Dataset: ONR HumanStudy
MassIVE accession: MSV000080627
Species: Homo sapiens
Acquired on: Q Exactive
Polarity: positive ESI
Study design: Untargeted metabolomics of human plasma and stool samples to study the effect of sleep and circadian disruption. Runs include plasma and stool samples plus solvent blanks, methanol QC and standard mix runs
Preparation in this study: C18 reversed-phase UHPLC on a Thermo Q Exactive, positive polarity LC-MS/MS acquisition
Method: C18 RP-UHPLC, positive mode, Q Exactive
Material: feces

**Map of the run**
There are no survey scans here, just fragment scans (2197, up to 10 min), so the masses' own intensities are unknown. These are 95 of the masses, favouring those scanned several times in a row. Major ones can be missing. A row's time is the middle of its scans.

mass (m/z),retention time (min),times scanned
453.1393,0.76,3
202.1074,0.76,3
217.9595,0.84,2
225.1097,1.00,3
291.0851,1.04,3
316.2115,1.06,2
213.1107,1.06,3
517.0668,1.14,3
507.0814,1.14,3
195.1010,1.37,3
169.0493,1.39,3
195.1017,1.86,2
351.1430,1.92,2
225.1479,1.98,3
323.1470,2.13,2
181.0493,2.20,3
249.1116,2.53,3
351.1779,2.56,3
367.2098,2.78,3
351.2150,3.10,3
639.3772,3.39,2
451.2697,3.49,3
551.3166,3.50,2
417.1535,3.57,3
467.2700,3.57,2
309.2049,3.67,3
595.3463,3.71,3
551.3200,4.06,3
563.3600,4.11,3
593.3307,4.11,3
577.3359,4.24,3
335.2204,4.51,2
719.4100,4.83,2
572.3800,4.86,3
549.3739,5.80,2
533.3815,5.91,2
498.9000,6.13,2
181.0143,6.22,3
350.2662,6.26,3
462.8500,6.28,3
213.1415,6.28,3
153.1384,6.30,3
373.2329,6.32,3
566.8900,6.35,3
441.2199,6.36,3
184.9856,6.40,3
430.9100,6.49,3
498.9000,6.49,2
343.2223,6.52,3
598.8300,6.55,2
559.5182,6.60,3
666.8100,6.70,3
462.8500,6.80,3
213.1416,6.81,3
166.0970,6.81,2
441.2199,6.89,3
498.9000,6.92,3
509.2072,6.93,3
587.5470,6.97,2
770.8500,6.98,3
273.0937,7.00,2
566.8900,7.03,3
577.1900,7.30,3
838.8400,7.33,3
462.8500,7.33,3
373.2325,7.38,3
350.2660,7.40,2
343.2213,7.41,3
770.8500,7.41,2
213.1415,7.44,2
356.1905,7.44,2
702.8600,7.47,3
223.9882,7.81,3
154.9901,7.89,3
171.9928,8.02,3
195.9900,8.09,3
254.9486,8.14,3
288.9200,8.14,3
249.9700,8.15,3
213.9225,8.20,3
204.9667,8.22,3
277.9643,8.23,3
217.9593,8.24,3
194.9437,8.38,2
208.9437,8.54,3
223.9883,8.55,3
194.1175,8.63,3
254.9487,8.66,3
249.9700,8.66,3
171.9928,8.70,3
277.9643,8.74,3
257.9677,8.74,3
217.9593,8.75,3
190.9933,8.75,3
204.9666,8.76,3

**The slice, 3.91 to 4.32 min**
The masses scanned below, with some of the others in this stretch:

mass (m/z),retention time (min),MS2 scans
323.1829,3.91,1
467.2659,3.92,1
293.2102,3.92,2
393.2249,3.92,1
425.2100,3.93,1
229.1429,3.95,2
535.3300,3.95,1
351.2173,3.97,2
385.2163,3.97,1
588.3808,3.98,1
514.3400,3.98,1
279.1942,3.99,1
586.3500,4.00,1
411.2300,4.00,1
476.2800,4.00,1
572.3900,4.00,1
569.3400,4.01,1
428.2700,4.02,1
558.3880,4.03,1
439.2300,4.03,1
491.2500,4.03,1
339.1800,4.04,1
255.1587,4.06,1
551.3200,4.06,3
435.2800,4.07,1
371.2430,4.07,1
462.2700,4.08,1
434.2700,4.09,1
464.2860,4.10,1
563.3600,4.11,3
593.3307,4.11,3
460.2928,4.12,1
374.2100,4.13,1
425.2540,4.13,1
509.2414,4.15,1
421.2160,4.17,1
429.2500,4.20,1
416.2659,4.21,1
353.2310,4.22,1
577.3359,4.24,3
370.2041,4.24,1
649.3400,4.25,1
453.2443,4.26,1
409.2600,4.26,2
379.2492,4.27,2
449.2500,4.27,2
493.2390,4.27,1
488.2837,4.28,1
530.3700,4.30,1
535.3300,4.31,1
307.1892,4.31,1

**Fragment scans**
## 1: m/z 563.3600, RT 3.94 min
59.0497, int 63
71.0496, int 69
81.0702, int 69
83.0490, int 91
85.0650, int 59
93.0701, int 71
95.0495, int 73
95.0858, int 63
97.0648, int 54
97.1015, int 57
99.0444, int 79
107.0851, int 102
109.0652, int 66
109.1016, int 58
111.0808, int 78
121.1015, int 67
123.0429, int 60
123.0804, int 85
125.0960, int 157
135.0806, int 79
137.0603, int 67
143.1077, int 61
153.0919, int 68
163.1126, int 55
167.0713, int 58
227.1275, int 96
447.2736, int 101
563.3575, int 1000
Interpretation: Formula candidates: C32H51O8+ 0.22. Small ions: 163.1126 C11H15O+, 143.1077 C8H15O2+, 121.1015 C9H13+, 109.1016 C8H13+, 107.0851 C8H11+, 97.1015 C7H13+, 95.0858 C7H11+, 93.0701 C7H9+, 81.0702 C6H9+, 59.0497 C3H7O+.

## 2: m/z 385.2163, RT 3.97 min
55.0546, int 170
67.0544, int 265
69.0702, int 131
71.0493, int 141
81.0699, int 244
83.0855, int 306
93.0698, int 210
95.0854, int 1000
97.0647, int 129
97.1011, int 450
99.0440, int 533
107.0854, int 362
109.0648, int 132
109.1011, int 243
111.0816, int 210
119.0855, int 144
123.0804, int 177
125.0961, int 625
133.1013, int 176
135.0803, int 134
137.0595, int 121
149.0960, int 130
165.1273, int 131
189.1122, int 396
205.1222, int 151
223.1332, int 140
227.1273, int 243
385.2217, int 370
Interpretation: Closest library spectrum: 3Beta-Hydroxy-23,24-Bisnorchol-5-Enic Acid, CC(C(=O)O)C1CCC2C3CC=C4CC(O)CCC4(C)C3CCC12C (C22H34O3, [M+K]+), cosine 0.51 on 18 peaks; too weak to name it. Formula candidates: C19H33N2O4S+ 0.11. Small ions: 133.1013 C10H13+, 119.0855 C9H11+, 111.0816 C7H11O+, 109.1011 C8H13+, 107.0854 C8H11+, 97.1011 C7H13+, 95.0854 C7H11+, 93.0698 C7H9+, 83.0855 C6H11+, 81.0699 C6H9+, 69.0702 C5H9+, 67.0544 C5H7+, 55.0546 C4H7+.

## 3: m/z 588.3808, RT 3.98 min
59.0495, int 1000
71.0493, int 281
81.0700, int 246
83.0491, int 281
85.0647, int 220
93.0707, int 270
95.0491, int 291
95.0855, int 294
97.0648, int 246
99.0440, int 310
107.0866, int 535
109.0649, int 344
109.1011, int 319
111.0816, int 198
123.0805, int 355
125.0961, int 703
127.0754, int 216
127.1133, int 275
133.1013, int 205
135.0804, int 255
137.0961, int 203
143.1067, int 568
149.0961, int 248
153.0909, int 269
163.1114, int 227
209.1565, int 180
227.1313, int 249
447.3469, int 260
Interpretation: Formula candidates: C34H55NO5P+ 0.09. Small ions: 133.1013 C10H13+, 111.0816 C7H11O+, 109.1011 C8H13+, 107.0866 C8H11+, 95.0855 C7H11+, 93.0707 C7H9+, 81.0700 C6H9+, 59.0495 C3H7O+.

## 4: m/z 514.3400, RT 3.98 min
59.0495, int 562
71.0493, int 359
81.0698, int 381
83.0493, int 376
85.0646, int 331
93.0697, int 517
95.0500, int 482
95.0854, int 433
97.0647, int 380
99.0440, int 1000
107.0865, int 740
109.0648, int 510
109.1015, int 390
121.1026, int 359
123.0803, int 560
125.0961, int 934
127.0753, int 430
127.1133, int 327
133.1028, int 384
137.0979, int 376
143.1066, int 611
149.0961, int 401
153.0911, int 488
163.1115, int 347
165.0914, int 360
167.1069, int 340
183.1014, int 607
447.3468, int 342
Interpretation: Tentative composition C27H48NO8+. (p = 0.81).
Fragment ions:
59.0495: C3H7O+
71.0493: C4H7O+
81.0698: C6H9+
83.0493: C5H7O+
85.0646: C5H9O+
93.0697: C7H9+
95.0500: C6H7O+
95.0854: C7H11+
97.0647: C6H9O+
99.0440: C5H7O2+
107.0865: C8H11+
109.0648: C7H9O+
109.1015: C8H13+
127.0753: C7H11O2+
143.1066: C8H15O2+
149.0961: C10H13O+
153.0911: C9H13O2+
163.1115: C11H15O+
165.0914: C10H13O2+
167.1069: C10H15O2+
183.1014: C10H15O3+

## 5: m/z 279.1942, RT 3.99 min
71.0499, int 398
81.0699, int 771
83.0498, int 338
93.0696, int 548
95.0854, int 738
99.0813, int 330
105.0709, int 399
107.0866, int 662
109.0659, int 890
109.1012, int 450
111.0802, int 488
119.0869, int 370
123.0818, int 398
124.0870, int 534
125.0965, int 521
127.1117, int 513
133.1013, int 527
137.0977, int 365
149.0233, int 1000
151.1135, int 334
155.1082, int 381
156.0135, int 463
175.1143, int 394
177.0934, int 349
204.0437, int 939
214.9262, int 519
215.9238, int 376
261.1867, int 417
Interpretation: Ion formula C17H27O3+; adduct and structure open. (p = 1.00).
Fragment ions:
71.0499: C4H7O+
81.0699: C6H9+
83.0498: C5H7O+
93.0696: C7H9+
95.0854: C7H11+
99.0813: C6H11O+
105.0709: C8H9+
107.0866: C8H11+
109.0659: C7H9O+
109.1012: C8H13+
111.0802: C7H11O+
127.1117: C8H15O+
133.1013: C10H13+
261.1867: C17H25O2+ (loss of H2O)

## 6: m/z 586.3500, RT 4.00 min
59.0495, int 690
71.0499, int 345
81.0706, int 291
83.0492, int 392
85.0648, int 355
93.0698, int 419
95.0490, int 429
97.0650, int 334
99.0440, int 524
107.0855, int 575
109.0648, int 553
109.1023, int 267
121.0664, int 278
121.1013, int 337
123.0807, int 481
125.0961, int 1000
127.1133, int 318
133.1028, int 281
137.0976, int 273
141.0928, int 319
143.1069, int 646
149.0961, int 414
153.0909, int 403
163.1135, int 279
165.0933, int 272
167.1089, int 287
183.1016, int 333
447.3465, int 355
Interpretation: Formula candidates: C30H53NO8P+ 0.21. Small ions: 121.1013 C9H13+, 109.1023 C8H13+, 107.0855 C8H11+, 93.0698 C7H9+, 81.0706 C6H9+, 71.0499 C4H7O+, 59.0495 C3H7O+.

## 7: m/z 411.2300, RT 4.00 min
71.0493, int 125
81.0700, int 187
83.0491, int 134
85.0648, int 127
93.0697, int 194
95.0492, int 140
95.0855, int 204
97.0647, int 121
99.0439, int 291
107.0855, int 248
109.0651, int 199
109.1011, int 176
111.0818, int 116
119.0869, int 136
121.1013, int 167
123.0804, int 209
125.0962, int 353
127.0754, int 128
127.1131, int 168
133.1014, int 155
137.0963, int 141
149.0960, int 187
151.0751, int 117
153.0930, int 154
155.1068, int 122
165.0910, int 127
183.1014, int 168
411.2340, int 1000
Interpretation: Small ions: 133.1014 C10H13+, 121.1013 C9H13+, 109.1011 C8H13+, 107.0855 C8H11+, 95.0855 C7H11+, 93.0697 C7H9+, 81.0700 C6H9+.

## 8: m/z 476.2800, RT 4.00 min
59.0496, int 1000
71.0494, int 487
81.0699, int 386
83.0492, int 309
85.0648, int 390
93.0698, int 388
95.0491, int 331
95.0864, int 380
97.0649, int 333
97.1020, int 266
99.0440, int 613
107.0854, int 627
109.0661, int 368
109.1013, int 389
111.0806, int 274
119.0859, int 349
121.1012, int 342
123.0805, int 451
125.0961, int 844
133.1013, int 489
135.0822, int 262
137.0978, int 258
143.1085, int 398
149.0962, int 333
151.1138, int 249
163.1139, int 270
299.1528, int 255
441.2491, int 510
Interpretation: Tentative composition C23H42NO9+. (p = 0.78).
Fragment ions:
59.0496: C3H7O+
71.0494: C4H7O+
81.0699: C6H9+
83.0492: C5H7O+
85.0648: C5H9O+
93.0698: C7H9+
95.0491: C6H7O+
95.0864: C7H11+
97.0649: C6H9O+
97.1020: C7H13+
99.0440: C5H7O2+
107.0854: C8H11+
109.0661: C7H9O+
109.1013: C8H13+
111.0806: C7H11O+
119.0859: C9H11+
121.1012: C9H13+
133.1013: C10H13+
149.0962: C10H13O+
441.2491: C23H37O8+ (loss of H2O + NH3)

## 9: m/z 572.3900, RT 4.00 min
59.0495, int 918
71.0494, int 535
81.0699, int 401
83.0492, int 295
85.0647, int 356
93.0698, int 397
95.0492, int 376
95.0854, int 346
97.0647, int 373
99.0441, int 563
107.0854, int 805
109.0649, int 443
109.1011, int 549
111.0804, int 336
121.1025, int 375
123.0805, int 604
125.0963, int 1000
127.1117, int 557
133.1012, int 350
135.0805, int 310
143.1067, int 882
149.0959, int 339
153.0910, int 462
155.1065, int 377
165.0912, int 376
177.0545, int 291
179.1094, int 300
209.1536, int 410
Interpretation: Formula candidates: C29H54N3O8+ 0.13. Small ions: 133.1012 C10H13+, 109.1011 C8H13+, 107.0854 C8H11+, 95.0854 C7H11+, 93.0698 C7H9+, 81.0699 C6H9+, 59.0495 C3H7O+.

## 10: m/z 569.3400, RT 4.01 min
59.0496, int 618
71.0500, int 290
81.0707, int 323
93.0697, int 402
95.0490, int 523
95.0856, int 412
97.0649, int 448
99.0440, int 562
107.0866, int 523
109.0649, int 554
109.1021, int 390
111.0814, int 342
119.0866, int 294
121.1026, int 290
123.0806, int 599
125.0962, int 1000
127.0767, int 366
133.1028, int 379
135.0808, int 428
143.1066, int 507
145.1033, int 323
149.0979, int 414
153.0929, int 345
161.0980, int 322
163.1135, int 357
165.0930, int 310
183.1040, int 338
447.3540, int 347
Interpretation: Small ions: 119.0866 C9H11+, 111.0814 C7H11O+, 109.1021 C8H13+, 107.0866 C8H11+, 95.0856 C7H11+, 93.0697 C7H9+, 81.0707 C6H9+, 71.0500 C4H7O+, 59.0496 C3H7O+.

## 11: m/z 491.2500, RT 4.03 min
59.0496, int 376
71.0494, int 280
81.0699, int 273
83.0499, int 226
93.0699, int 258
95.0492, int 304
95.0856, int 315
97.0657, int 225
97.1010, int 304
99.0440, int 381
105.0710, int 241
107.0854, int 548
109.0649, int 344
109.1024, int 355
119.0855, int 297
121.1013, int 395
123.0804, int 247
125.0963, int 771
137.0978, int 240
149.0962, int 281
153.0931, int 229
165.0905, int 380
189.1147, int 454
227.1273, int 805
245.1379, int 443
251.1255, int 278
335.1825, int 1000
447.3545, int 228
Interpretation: Tentative composition C24H35N4O7+. The call may need more than this one scan. (p = 0.57).
Fragment ions:
59.0496: C3H7O+
71.0494: C4H7O+
81.0699: C6H9+
83.0499: C5H7O+
93.0699: C7H9+
95.0492: C6H7O+
95.0856: C7H11+
97.0657: C6H9O+
97.1010: C7H13+
99.0440: C5H7O2+
105.0710: C8H9+
107.0854: C8H11+
109.0649: C7H9O+
109.1024: C8H13+
119.0855: C9H11+
121.1013: C9H13+
149.0962: C10H13O+
165.0905: C10H13O2+
251.1255: C9H19N2O6+

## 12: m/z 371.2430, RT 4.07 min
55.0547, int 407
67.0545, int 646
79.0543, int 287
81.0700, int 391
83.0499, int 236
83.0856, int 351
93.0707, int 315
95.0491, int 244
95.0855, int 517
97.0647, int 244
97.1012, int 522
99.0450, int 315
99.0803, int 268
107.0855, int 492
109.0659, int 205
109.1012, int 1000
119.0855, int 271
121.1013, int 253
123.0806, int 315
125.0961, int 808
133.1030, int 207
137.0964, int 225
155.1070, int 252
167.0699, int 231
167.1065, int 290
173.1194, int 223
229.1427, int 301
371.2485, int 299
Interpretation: Ion formula C20H35O6+; adduct and structure open. This ion alone may not settle the call. (p = 0.91).
Fragment ions:
55.0547: C4H7+
67.0545: C5H7+
79.0543: C6H7+
81.0700: C6H9+
83.0499: C5H7O+
83.0856: C6H11+
93.0707: C7H9+
95.0491: C6H7O+
95.0855: C7H11+
97.0647: C6H9O+
97.1012: C7H13+
99.0450: C5H7O2+
99.0803: C6H11O+
107.0855: C8H11+
109.0659: C7H9O+
109.1012: C8H13+
119.0855: C9H11+
121.1013: C9H13+
137.0964: C9H13O+
155.1070: C9H15O2+
167.0699: C9H11O3+
167.1065: C10H15O2+
229.1427: C12H21O4+

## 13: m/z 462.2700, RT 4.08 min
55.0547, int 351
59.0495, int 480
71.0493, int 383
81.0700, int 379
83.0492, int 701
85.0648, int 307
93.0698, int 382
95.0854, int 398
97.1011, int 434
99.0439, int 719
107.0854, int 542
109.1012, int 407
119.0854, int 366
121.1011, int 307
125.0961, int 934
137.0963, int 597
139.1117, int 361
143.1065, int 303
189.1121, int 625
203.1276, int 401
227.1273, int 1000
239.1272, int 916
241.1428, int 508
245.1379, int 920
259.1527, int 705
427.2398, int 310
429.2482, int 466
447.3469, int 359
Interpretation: Ion formula C22H40NO9+; adduct and structure open. (p = 0.95).
Fragment ions:
55.0547: C4H7+
59.0495: C3H7O+
71.0493: C4H7O+
81.0700: C6H9+
83.0492: C5H7O+
85.0648: C5H9O+
93.0698: C7H9+
95.0854: C7H11+
97.1011: C7H13+
99.0439: C5H7O2+
107.0854: C8H11+
109.1012: C8H13+
119.0854: C9H11+
121.1011: C9H13+
137.0963: C9H13O+
139.1117: C9H15O+
143.1065: C8H15O2+
189.1121: C9H17O4+
203.1276: C10H19O4+
227.1273: C12H19O4+
239.1272: C13H19O4+
241.1428: C13H21O4+
245.1379: C12H21O5+
259.1527: C13H23O5+

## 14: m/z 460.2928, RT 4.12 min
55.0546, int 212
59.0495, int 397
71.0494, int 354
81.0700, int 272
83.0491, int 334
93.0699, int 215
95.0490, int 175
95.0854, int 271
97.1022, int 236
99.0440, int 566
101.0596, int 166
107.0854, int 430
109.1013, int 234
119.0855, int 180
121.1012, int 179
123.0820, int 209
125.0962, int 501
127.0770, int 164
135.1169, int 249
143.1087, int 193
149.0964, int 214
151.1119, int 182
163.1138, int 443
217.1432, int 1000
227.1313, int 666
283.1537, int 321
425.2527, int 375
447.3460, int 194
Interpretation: Ion formula C23H42NO8+; adduct and structure open. (p = 1.00).
Fragment ions:
55.0546: C4H7+
59.0495: C3H7O+
71.0494: C4H7O+
81.0700: C6H9+
83.0491: C5H7O+
93.0699: C7H9+
95.0490: C6H7O+
95.0854: C7H11+
97.1022: C7H13+
99.0440: C5H7O2+
101.0596: C5H9O2+
107.0854: C8H11+
109.1013: C8H13+
119.0855: C9H11+
121.1012: C9H13+
135.1169: C10H15+
149.0964: C10H13O+
151.1119: C10H15O+
217.1432: C11H21O4+
283.1537: C15H23O5+
425.2527: C23H37O7+ (loss of H2O + NH3)

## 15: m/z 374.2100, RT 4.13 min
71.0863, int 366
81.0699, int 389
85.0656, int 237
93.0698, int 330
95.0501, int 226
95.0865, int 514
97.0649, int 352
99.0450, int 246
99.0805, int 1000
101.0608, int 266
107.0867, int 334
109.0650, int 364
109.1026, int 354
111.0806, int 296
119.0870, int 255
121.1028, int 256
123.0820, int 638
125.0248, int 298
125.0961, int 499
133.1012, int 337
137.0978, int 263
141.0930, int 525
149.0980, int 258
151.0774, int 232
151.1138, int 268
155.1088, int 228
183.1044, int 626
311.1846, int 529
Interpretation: Small ions: 133.1012 C10H13+, 107.0867 C8H11+, 101.0608 C5H9O2+, 99.0450 C5H7O2+, 95.0865 C7H11+, 95.0501 C6H7O+, 93.0698 C7H9+, 85.0656 C5H9O+, 81.0699 C6H9+, 71.0863 C5H11+.

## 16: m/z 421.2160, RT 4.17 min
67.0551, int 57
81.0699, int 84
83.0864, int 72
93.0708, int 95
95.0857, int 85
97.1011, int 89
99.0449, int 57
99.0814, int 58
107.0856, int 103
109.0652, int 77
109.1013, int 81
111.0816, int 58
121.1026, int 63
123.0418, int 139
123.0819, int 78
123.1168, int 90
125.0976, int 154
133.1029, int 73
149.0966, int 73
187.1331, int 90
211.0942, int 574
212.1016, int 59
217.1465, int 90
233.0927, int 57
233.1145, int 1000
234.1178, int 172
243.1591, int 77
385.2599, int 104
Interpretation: Likely formula C21H34O7 ([M+Na]+, ion C21H34NaO7+). (p = 0.93).
Fragment ions:
67.0551: C5H7+
81.0699: C6H9+
83.0864: C6H11+
93.0708: C7H9+
95.0857: C7H11+
97.1011: C7H13+
99.0449: C5H7O2+
99.0814: C6H11O+
107.0856: C8H11+
109.0652: C7H9O+
109.1013: C8H13+
111.0816: C7H11O+
123.0418: C5H8NaO2+
123.1168: C9H15+
149.0966: C10H13O+
187.1331: C10H19O3+
211.0942: C9H16NaO4+
233.1145: C12H18NaO3+
243.1591: C13H23O4+

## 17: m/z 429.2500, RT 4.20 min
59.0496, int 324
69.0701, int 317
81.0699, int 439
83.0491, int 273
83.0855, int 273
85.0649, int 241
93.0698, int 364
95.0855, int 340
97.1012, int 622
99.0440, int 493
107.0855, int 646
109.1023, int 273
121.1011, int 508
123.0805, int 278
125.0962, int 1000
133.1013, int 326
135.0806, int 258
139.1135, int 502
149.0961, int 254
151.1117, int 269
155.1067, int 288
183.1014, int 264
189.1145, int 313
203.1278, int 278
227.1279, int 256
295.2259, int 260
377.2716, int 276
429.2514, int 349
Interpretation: Ion formula C22H37O8+; adduct and structure open. (p = 0.98).
Fragment ions:
59.0496: C3H7O+
69.0701: C5H9+
81.0699: C6H9+
83.0491: C5H7O+
83.0855: C6H11+
85.0649: C5H9O+
93.0698: C7H9+
95.0855: C7H11+
97.1012: C7H13+
99.0440: C5H7O2+
107.0855: C8H11+
109.1023: C8H13+
121.1011: C9H13+
133.1013: C10H13+
135.0806: C9H11O+
149.0961: C10H13O+
151.1117: C10H15O+
155.1067: C9H15O2+
183.1014: C10H15O3+
203.1278: C10H19O4+
227.1279: C12H19O4+
295.2259: C18H31O3+
429.2514: C22H37O8+ (precursor)

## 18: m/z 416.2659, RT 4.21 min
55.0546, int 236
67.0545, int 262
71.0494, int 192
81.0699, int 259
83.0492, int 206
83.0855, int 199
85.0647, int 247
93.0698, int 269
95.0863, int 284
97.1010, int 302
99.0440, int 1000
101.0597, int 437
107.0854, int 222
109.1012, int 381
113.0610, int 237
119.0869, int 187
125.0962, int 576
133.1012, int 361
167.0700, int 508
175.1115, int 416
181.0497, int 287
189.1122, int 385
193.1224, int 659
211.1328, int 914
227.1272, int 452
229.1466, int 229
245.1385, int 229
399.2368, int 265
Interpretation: Likely formula C21H34O7 ([M+NH4]+, ion C21H38NO7+). (p = 0.96).
Fragment ions:
55.0546: C4H7+
67.0545: C5H7+
71.0494: C4H7O+
81.0699: C6H9+
83.0492: C5H7O+
83.0855: C6H11+
85.0647: C5H9O+
93.0698: C7H9+
95.0863: C7H11+
97.1010: C7H13+
99.0440: C5H7O2+
101.0597: C5H9O2+
107.0854: C8H11+
109.1012: C8H13+
113.0610: C6H9O2+
133.1012: C10H13+
167.0700: C9H11O3+
175.1115: C12H15O+
181.0497: C9H9O4+
189.1122: C9H17O4+
193.1224: C12H17O2+
211.1328: C12H19O3+
227.1272: C12H19O4+
245.1385: C12H21O5+
399.2368: C21H35O7+ (loss of NH3)

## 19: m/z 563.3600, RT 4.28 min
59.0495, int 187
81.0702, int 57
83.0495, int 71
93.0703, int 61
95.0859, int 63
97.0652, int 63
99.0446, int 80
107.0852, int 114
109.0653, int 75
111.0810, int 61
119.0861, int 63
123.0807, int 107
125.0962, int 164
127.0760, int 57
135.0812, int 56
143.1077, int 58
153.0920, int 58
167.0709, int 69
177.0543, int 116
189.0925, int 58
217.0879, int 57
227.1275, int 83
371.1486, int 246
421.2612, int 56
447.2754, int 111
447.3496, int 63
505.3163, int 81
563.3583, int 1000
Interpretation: Formula candidates: C32H51O8+ 0.19. Small ions: 143.1077 C8H15O2+, 135.0812 C9H11O+, 127.0760 C7H11O2+, 119.0861 C9H11+, 107.0852 C8H11+, 95.0859 C7H11+, 93.0703 C7H9+, 81.0702 C6H9+, 59.0495 C3H7O+.

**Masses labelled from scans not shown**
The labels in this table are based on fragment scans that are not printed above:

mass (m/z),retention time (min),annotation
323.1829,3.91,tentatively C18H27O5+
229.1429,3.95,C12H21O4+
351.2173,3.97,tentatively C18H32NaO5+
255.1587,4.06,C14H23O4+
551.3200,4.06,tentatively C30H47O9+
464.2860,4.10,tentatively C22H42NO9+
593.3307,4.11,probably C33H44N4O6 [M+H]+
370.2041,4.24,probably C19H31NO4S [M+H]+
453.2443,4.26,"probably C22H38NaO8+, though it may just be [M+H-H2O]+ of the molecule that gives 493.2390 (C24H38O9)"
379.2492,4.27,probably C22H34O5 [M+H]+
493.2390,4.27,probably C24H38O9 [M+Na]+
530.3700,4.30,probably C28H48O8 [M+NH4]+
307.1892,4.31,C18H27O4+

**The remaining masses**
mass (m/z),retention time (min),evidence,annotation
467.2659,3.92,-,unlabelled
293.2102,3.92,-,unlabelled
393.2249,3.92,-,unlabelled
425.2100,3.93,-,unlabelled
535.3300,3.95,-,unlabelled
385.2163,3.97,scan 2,unlabelled
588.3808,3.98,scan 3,unlabelled
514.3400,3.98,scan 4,tentatively C27H48NO8+
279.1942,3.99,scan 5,C17H27O3+
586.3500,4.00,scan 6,unlabelled
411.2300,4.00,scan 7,unlabelled
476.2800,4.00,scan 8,tentatively C23H42NO9+
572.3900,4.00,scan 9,unlabelled
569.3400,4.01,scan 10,unlabelled
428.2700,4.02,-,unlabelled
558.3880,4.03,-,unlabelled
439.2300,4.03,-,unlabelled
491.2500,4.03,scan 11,tentatively C24H35N4O7+
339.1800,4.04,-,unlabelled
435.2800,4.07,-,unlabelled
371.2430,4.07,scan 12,probably C20H35O6+
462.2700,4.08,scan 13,C22H40NO9+
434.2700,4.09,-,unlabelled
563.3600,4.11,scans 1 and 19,unlabelled
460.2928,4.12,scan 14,C23H42NO8+
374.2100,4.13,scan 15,unlabelled
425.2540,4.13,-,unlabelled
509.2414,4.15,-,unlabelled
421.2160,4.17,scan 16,probably C21H34O7 [M+Na]+
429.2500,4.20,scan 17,C22H37O8+
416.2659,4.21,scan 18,probably C21H34O7 [M+NH4]+
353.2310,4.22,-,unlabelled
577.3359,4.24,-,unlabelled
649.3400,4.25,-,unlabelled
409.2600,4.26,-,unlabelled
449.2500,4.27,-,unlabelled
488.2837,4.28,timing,probably [M+NH4]+ of the molecule that gives 493.2390 (C24H38O9)
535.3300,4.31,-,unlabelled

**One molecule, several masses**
- At 4.27 min, 2 masses probably come from one molecule, C24H38O9: 493.2390 [M+Na]+ and 488.2837 [M+NH4]+.